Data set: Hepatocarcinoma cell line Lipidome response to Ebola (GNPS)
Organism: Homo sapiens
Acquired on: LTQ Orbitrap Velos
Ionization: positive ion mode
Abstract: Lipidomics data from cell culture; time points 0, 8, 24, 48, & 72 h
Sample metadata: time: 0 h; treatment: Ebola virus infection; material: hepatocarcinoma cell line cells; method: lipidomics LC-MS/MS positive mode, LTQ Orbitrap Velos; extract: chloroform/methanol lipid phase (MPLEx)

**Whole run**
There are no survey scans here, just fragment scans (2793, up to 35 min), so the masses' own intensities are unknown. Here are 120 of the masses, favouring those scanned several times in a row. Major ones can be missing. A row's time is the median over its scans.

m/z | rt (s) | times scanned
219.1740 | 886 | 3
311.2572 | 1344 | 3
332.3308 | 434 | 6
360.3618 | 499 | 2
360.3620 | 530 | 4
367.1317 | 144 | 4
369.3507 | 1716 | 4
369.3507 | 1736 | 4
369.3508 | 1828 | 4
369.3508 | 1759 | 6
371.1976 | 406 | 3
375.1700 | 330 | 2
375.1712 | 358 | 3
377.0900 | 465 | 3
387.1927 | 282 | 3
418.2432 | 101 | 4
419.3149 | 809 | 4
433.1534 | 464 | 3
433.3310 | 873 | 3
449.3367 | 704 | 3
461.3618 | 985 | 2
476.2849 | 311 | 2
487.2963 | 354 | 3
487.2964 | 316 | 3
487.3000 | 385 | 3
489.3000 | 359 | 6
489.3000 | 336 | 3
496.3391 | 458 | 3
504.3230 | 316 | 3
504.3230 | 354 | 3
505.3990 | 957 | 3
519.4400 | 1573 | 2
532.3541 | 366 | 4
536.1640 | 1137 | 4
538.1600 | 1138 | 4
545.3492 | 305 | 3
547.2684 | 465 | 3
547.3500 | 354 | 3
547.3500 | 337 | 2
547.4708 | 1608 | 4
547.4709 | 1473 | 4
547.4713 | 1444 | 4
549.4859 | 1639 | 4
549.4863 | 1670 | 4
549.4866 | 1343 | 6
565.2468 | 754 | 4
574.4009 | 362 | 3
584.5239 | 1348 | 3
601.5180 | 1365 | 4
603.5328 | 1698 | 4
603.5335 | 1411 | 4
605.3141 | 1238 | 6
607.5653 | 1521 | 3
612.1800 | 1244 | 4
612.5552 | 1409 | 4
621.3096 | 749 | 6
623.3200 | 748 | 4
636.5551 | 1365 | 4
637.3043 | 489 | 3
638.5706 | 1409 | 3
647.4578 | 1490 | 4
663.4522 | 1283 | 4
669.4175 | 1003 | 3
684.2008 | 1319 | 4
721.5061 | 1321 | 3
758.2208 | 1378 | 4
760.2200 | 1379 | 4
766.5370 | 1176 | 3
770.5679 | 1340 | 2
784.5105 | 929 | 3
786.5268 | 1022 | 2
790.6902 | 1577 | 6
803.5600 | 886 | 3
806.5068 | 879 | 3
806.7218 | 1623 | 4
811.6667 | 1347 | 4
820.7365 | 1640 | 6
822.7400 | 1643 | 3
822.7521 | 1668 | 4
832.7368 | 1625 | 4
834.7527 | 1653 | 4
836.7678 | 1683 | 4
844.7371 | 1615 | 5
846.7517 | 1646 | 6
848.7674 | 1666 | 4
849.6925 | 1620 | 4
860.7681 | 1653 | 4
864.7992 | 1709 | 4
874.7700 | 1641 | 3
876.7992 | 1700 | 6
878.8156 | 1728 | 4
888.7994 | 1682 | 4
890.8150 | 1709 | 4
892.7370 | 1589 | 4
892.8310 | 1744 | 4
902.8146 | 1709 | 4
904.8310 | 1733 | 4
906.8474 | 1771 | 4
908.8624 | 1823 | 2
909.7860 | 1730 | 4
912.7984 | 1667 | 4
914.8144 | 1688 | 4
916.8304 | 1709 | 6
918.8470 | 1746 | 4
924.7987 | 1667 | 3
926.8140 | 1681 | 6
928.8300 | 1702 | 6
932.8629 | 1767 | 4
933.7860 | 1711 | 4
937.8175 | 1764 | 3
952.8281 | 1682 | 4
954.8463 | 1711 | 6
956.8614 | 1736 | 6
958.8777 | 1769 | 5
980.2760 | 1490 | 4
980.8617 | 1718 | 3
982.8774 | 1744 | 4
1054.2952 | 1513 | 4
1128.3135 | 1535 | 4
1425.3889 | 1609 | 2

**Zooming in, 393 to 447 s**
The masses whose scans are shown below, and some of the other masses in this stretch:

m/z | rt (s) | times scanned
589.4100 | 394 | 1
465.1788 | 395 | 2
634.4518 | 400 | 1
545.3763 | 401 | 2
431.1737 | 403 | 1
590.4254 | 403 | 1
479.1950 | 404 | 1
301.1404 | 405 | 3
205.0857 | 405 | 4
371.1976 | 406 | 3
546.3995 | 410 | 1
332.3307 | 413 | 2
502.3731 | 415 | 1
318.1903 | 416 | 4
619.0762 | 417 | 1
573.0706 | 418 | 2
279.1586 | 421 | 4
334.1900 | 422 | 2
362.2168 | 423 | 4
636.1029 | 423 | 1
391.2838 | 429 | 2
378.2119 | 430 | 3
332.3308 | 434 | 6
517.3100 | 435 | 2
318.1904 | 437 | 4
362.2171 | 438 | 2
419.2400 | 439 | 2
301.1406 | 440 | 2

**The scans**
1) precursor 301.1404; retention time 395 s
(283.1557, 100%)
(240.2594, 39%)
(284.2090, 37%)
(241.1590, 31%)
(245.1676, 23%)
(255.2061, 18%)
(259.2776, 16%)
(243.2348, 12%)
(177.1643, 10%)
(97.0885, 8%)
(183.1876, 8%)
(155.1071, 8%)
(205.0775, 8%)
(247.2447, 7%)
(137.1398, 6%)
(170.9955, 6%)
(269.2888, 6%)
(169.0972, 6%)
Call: Tentative composition C16H22NaO4+. Some main peaks are unassigned, so the spectrum may be mixed.

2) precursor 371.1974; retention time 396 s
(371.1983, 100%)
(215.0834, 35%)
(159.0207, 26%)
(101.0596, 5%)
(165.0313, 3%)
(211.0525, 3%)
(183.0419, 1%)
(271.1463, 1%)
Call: Likely metal adduct ion.

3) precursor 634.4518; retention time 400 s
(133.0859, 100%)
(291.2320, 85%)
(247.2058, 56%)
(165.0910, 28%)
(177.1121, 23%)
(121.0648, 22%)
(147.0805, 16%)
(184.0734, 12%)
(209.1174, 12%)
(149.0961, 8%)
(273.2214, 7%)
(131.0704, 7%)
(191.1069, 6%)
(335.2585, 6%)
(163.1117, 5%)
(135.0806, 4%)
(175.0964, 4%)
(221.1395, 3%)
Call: [M+NH4]+ of C33H60O10; best candidate, uncertain: Nonoxynol-9, CCCCCCCCCc1ccc(OCCOCCOCCOCCOCCOCCOCCOCCOCCO)cc1. Class: Phenol ethers.
Peaks: 335.2585: C21H35O3+ | 291.2320: C19H31O2+ | 273.2214: C19H29O+ | 247.2058: C17H27O+ | 209.1174: C12H17O3+ | 191.1069: C12H15O2+ | 177.1121: C8H17O4+ | 165.0910: C10H13O2+ | 163.1117: C11H15O+ | 149.0961: C10H13O+ | 147.0805: C10H11O+ | 135.0806: C9H11O+ | 133.0859: C6H13O3+ | 131.0704: C6H11O3+ | 121.0648: C8H9O+
Ranked candidates for C33H60O10 [M+NH4]+: Nonoxynol-9, CCCCCCCCCc1ccc(OCCOCCOCCOCCOCCOCCOCCOCCOCCO)cc1, p=0.52 | CCC(C)CCC(CC)c1ccc(OCCOCCOCCOCCOCCOCCOCCOCCOCCO)cc1, p=0.07 | CCC(C)CC(C)(CC)c1ccc(OCCOCCOCCOCCOCCOCCOCCOCCOCCO)cc1, p=0.06 | CCCCCCC(C)(C)c1ccc(OCCOCCOCCOCCOCCOCCOCCOCCOCCO)cc1, p=0.05 | not listed, p=0.30

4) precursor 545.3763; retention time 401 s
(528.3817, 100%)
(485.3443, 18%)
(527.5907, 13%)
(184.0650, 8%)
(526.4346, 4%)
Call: Tentative composition C28H53N2O8+. A better scan would help confirm this.

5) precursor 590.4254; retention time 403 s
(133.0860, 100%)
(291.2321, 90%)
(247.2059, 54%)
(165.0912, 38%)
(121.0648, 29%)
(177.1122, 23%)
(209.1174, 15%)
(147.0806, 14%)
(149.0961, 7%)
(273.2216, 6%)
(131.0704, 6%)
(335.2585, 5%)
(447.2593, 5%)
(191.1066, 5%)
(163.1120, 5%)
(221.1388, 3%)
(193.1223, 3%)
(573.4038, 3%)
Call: [M+NH4]+ of C31H56O9; a weak lead is CCCCCCCCCc1ccc(OCCOCCOCCOCCOCCOCCOCCOCCO)cc1 or something close to it.
Peaks: 447.2593: C22H39O9+ | 291.2321: C19H31O2+ | 273.2216: C19H29O+ | 247.2059: C17H27O+ | 209.1174: C12H17O3+ | 191.1066: C12H15O2+ | 165.0912: C10H13O2+ | 163.1120: C11H15O+ | 149.0961: C10H13O+ | 147.0806: C10H11O+ | 131.0704: C6H11O3+ | 121.0648: C8H9O+
Ranked candidates for C31H56O9 [M+NH4]+: CCCCCCCCCc1ccc(OCCOCCOCCOCCOCCOCCOCCOCCO)cc1, p=0.32 | CCCCCCC(C)(C)c1ccc(OCCOCCOCCOCCOCCOCCOCCOCCO)cc1, p=0.06 | CCC(C)CCC(CC)c1ccc(OCCOCCOCCOCCOCCOCCOCCOCCO)cc1, p=0.04 | CCCCC(CCCC)c1ccc(OCCOCCOCCOCCOCCOCCOCCOCCO)cc1, p=0.04 | CCCCCC(C)(CC)c1ccc(OCCOCCOCCOCCOCCOCCOCCOCCO)cc1, p=0.03 | not listed, p=0.51

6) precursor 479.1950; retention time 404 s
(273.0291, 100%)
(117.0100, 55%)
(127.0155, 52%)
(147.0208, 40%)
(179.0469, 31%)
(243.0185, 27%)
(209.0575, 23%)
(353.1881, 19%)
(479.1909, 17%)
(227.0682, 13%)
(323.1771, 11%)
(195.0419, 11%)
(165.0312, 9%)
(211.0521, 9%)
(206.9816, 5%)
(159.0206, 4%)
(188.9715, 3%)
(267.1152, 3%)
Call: C21H37O8P2+; most likely C21H36O8P2 as [M+H]+. No structure assigned.
Peaks: 479.1909: precursor | 353.1881: C19H30O4P+ | 323.1771: C18H28O3P+ | 273.0291: C7H15O7P2+ | 243.0185: C6H13O6P2+ | 211.0521: C10H12O3P+ | 209.0575: C7H14O5P+ | 206.9816: C2H9O7P2+ | 195.0419: C6H12O5P+ | 179.0469: C6H12O4P+ | 165.0312: C5H10O4P+ | 147.0208: C5H8O3P+ | 127.0155: C2H8O4P+
Ranked candidates for C21H36O8P2 [M+H]+: COP(=O)(OC)OCC1(CO)COP(Oc2ccc(C(C)(C)C)cc2C(C)(C)C)OC1 (in silico), p=0.13 | not listed, p=0.87

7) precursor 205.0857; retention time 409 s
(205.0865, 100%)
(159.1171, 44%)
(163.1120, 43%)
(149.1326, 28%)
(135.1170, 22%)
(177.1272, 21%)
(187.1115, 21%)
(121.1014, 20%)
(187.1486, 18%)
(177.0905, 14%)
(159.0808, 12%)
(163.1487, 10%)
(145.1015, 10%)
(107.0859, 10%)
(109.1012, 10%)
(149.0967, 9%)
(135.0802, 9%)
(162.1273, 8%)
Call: Tentative composition C12H13O3+. A better scan would help confirm this.

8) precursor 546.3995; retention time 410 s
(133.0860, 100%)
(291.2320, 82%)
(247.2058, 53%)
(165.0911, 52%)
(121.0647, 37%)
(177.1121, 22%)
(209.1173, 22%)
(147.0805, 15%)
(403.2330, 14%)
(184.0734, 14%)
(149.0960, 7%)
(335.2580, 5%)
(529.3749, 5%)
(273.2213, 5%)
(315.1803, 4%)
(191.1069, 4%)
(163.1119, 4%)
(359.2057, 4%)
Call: [M+NH4]+ of C29H52O8; a weak lead is CCCCCCCCCc1ccc(OCCOCCOCCOCCOCCOCCOCCO)cc1 or something close to it.
Peaks: 529.3749: C29H53O8+ | 403.2330: C20H35O8+ | 359.2057: C18H31O7+ | 315.1803: C16H27O6+ | 291.2320: C19H31O2+ | 273.2213: C19H29O+ | 247.2058: C17H27O+ | 209.1173: C12H17O3+ | 191.1069: C12H15O2+ | 165.0911: C10H13O2+ | 163.1119: C11H15O+ | 149.0960: C10H13O+ | 147.0805: C10H11O+ | 121.0647: C8H9O+
Ranked candidates for C29H52O8 [M+NH4]+: CCCCCCCCCc1ccc(OCCOCCOCCOCCOCCOCCOCCO)cc1, p=0.21 | CCCCCCC(C)(C)c1ccc(OCCOCCOCCOCCOCCOCCOCCO)cc1, p=0.17 | not listed, p=0.62

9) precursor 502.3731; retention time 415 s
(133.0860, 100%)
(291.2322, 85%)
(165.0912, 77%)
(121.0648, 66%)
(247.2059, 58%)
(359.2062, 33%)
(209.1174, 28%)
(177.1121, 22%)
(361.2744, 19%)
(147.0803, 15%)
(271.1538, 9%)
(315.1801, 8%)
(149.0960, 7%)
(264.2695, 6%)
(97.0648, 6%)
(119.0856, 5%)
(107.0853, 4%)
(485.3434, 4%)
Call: [M+NH4]+ of C27H48O7; a weak lead is CCCCCCCCCc1ccc(OCCOCCOCCOCCOCCOCCO)cc1 or something close to it.
Peaks: 359.2062: C18H31O7+ | 315.1801: C16H27O6+ | 271.1538: C14H23O5+ | 264.2695: C18H34N+ | 247.2059: C17H27O+ | 209.1174: C12H17O3+ | 165.0912: C10H13O2+ | 149.0960: C10H13O+ | 147.0803: C10H11O+ | 121.0648: C8H9O+ | 119.0856: C9H11+ | 107.0853: C8H11+ | 97.0648: C6H9O+
Ranked candidates for C27H48O7 [M+NH4]+: CCCCCCCCCc1ccc(OCCOCCOCCOCCOCCOCCO)cc1, p=0.37 | CCCCCCC(C)(C)c1ccc(OCCOCCOCCOCCOCCOCCO)cc1, p=0.29 | CCC(C)CCC(CC)c1ccc(OCCOCCOCCOCCOCCOCCO)cc1, p=0.04 | not listed, p=0.30

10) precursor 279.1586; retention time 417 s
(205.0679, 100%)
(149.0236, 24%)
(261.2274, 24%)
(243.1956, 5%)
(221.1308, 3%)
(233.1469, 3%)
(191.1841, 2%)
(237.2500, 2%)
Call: Composition C16H23O4+; not identified further. A better scan would help confirm this. Some main peaks are unassigned, so the spectrum may be mixed.

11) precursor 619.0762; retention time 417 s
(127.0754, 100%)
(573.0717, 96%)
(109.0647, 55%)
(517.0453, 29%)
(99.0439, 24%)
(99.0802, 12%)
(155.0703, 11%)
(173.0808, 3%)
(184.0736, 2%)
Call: Mass differences fit CH2O2 to 573.0717. Formula candidates: C23H23O20+ 0.88. If right, neutral C23H22O20, [M+H]+. Under C23H23O20+: fragment formulas: 573.0717 C22H21O18+, 517.0453 C19H17O17+, 155.0703 C8H11O3+, 127.0754 C7H11O2+, 109.0647 C7H9O+, 99.0802 C6H11O+, 99.0439 C5H7O2+.

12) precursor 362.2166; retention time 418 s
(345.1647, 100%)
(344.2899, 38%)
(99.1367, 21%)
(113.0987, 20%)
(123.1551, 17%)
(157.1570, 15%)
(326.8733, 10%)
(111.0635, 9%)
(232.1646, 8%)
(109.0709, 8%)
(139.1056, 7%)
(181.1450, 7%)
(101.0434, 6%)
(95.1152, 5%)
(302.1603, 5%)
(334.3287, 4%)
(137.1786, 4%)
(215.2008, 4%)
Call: Composition C17H32NO7+; not identified further. A better scan would help confirm this. Some main peaks are unassigned, so the spectrum may be mixed.

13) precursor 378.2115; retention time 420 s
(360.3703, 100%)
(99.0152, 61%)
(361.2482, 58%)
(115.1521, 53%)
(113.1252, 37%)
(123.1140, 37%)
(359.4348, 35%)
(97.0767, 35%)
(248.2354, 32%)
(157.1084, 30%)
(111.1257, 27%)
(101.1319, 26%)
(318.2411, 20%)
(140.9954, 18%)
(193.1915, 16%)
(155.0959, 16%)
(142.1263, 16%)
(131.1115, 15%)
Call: Tentative composition C17H32NO8+. A better scan would help confirm this. Some main peaks are unassigned, so the spectrum may be mixed.

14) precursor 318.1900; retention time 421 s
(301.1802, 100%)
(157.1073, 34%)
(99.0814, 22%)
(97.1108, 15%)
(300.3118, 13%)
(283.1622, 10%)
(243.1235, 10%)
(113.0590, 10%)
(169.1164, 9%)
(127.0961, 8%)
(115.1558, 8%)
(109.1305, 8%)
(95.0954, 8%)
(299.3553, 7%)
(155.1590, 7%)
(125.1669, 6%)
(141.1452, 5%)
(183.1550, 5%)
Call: Composition C15H28NO6+; not identified further. A better scan would help confirm this. Some main peaks are unassigned, so the spectrum may be mixed.

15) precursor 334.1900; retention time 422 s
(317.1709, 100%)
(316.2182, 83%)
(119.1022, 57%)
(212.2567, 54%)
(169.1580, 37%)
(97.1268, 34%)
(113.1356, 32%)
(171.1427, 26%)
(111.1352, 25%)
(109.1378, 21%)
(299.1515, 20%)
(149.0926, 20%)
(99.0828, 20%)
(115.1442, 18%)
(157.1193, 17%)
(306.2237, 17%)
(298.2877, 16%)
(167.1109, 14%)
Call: By mass alone: 149.0926 C5H13N2O3+.

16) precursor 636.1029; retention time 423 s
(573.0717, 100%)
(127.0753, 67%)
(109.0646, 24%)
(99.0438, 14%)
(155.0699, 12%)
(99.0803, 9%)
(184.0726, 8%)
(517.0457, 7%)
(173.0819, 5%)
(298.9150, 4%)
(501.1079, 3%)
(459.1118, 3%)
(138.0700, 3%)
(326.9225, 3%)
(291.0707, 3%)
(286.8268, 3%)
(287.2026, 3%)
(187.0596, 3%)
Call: By mass alone: 127.0753 C7H11O2+, 109.0646 C7H9O+, 99.0803 C6H11O+, 99.0438 C5H7O2+.

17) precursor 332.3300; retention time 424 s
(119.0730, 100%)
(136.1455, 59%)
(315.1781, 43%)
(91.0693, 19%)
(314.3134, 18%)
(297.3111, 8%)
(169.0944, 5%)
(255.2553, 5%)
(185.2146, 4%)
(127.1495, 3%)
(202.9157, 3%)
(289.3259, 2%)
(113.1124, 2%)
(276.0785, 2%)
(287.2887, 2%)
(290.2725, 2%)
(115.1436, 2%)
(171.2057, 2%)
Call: Tentative composition C23H42N+.

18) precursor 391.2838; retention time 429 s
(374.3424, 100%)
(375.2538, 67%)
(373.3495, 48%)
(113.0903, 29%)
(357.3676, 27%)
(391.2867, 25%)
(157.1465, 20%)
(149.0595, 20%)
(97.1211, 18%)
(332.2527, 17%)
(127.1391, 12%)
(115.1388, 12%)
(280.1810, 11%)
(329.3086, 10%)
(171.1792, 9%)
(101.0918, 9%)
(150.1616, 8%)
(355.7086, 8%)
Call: Tentative composition C24H39O4+. A better scan would help confirm this. Some main peaks are unassigned, so the spectrum may be mixed.

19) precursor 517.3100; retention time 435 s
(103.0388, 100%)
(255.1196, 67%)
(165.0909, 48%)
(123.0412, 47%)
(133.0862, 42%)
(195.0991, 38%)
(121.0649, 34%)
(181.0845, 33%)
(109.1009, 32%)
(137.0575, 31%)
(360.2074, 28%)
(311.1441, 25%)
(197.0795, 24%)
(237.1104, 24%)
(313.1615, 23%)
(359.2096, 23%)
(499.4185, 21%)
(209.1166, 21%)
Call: By mass alone: 133.0862 C6H13O3+, 121.0649 C8H9O+, 109.1009 C8H13+, 103.0388 C4H7O3+.

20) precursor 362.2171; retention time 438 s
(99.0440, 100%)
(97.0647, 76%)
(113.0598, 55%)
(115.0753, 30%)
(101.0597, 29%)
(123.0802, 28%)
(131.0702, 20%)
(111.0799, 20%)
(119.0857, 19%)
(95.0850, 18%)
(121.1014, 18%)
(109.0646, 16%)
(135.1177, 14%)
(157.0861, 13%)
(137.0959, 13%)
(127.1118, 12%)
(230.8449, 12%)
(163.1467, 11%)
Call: Tentative composition C17H32NO7+.
Peaks: 157.0861: C8H13O3+ | 137.0959: C9H13O+ | 135.1177: C10H15+ | 131.0702: C6H11O3+ | 127.1118: C8H15O+ | 123.0802: C8H11O+ | 121.1014: C9H13+ | 119.0857: C9H11+ | 115.0753: C6H11O2+ | 113.0598: C6H9O2+ | 111.0799: C7H11O+ | 109.0646: C7H9O+ | 101.0597: C5H9O2+ | 99.0440: C5H7O2+ | 97.0647: C6H9O+ | 95.0850: C7H11+

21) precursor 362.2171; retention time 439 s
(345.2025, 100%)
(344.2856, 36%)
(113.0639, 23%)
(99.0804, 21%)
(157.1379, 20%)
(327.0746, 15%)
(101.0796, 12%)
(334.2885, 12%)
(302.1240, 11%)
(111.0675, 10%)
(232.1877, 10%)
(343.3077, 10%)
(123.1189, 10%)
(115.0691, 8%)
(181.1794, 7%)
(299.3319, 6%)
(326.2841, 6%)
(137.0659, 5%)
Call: Tentative composition C17H32NO7+. A better scan would help confirm this. Some main peaks are unassigned, so the spectrum may be mixed.

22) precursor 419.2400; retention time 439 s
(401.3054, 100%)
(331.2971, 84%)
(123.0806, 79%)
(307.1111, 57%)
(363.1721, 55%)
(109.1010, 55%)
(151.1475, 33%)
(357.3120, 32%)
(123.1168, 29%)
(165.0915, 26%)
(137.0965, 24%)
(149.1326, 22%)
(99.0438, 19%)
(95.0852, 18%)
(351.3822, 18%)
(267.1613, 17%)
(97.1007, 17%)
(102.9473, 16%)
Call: By mass alone: 165.0915 C10H13O2+, 151.1475 C11H19+, 149.1326 C11H17+, 137.0965 C9H13O+, 123.1168 C9H15+, 123.0806 C8H11O+, 109.1010 C8H13+, 99.0438 C5H7O2+, 97.1007 C7H13+, 95.0852 C7H11+.

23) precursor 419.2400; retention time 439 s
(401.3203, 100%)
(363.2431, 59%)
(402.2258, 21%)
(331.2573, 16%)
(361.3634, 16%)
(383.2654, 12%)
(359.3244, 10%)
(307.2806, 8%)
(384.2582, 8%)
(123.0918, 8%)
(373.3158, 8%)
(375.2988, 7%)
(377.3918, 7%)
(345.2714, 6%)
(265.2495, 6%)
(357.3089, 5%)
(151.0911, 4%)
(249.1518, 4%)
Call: Tentative composition C22H36NaO6+. Some main peaks are unassigned, so the spectrum may be mixed.

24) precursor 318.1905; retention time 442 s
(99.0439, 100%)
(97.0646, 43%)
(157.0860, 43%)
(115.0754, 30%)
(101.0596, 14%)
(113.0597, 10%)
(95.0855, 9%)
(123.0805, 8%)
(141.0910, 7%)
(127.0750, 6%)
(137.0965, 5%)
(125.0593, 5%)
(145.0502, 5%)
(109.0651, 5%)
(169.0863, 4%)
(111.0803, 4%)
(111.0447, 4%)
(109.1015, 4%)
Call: C15H28NO6+; most likely C15H24O6 as [M+NH4]+. No structure assigned.
Peaks: 169.0863: C9H13O3+ | 157.0860: C8H13O3+ | 145.0502: C6H9O4+ | 141.0910: C8H13O2+ | 137.0965: C9H13O+ | 127.0750: C7H11O2+ | 125.0593: C7H9O2+ | 123.0805: C8H11O+ | 115.0754: C6H11O2+ | 113.0597: C6H9O2+ | 111.0803: C7H11O+ | 111.0447: C6H7O2+ | 109.0651: C7H9O+ | 101.0596: C5H9O2+ | 99.0439: C5H7O2+ | 97.0646: C6H9O+ | 95.0855: C7H11+
Ranked candidates for C15H24O6 [M+NH4]+: CC=COC1C(C2COC(C)(C)O2)OC2OC(C)(C)OC21, p=0.11 | not listed, p=0.89

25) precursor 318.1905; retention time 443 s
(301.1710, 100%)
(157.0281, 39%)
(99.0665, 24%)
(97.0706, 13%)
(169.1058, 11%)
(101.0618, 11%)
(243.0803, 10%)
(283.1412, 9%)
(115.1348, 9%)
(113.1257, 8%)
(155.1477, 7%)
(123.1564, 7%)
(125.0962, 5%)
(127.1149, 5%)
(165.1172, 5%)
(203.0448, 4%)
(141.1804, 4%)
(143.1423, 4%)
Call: Tentative composition C15H28NO6+. A better scan would help confirm this. Some main peaks are unassigned, so the spectrum may be mixed.

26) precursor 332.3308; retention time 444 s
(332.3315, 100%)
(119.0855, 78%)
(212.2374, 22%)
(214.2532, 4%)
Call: Likely dodecyl-[(4-ethylphenyl)methyl]-dimethylazanium, CCCCCCCCCCCC[N+](C)(C)Cc1ccc(CC)cc1 or a close isomer (C23H42N, [M]+).
Peaks: 332.3315: precursor | 214.2532: C14H32N+ | 212.2374: C14H30N+ | 119.0855: C9H11+

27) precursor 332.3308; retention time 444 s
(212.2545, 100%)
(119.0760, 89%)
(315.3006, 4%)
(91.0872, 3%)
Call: Tentative composition C23H42N+. A better scan would help confirm this. Some main peaks are unassigned, so the spectrum may be mixed.

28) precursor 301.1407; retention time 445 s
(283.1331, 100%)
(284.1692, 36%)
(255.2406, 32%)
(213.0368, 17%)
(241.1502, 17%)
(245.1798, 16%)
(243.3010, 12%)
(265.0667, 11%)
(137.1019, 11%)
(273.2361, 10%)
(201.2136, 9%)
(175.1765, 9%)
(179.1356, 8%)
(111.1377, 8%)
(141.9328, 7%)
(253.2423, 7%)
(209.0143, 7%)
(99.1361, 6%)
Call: Composition C16H22NaO4+; not identified further. This ion alone may not settle the call. Some main peaks are unassigned, so the spectrum may be mixed.

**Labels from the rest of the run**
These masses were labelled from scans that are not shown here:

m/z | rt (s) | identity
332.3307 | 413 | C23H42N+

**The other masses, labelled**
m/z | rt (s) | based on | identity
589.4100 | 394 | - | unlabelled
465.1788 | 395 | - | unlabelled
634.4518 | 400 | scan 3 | tentatively Nonoxynol-9, C33H60O10 [M+NH4]+, usually a lab contaminant
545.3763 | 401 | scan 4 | tentatively C28H53N2O8+
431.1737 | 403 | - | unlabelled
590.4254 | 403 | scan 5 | tentatively CCCCCCCCCc1ccc(OCCOCCOCCOCCOCCOCCOCCOCCO)cc1 or an isomer, C31H56O9 [M+NH4]+, usually a lab contaminant
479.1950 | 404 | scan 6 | probably C21H36O8P2 [M+H]+
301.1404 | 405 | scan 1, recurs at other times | tentatively C16H22NaO4+ (the spectrum may be mixed) (perhaps background, or a peak's tail)
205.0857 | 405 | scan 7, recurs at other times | tentatively C12H13O3+ (perhaps background, or a peak's tail)
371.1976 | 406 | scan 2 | probably a metal adduct ion
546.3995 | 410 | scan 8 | tentatively CCCCCCCCCc1ccc(OCCOCCOCCOCCOCCOCCOCCO)cc1 or an isomer, C29H52O8 [M+NH4]+, usually a lab contaminant
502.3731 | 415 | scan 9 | tentatively CCCCCCCCCc1ccc(OCCOCCOCCOCCOCCOCCO)cc1 or an isomer, C27H48O7 [M+NH4]+, usually a lab contaminant
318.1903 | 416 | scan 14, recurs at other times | probably C15H28NO6+ (the spectrum may be mixed) (perhaps background, or a peak's tail)
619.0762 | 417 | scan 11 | unlabelled
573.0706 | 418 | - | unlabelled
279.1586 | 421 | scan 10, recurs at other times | probably C16H23O4+ (the spectrum may be mixed) (perhaps background, or a peak's tail)
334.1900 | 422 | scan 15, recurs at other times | unlabelled (perhaps background, or a peak's tail)
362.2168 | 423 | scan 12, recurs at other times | probably C17H32NO7+ (the spectrum may be mixed) (perhaps background, or a peak's tail)
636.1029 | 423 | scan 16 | unlabelled
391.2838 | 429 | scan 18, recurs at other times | tentatively C24H39O4+ (the spectrum may be mixed) (perhaps background, or a peak's tail)
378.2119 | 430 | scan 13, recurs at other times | tentatively C17H32NO8+ (the spectrum may be mixed) (perhaps background, or a peak's tail)
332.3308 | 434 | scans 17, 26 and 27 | likely dodecyl-[(4-ethylphenyl)methyl]-dimethylazanium or an isomer, C23H42N [M]+, usually a lab contaminant
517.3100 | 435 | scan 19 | unlabelled
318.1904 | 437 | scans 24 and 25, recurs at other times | probably C15H24O6 [M+NH4]+ (perhaps background, or a peak's tail)
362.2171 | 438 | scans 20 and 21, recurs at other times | tentatively C17H32NO7+ (perhaps background, or a peak's tail)
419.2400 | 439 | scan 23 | tentatively C22H36NaO6+ (the spectrum may be mixed)
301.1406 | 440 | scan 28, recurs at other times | probably C16H22NaO4+ (the spectrum may be mixed) (perhaps background, or a peak's tail)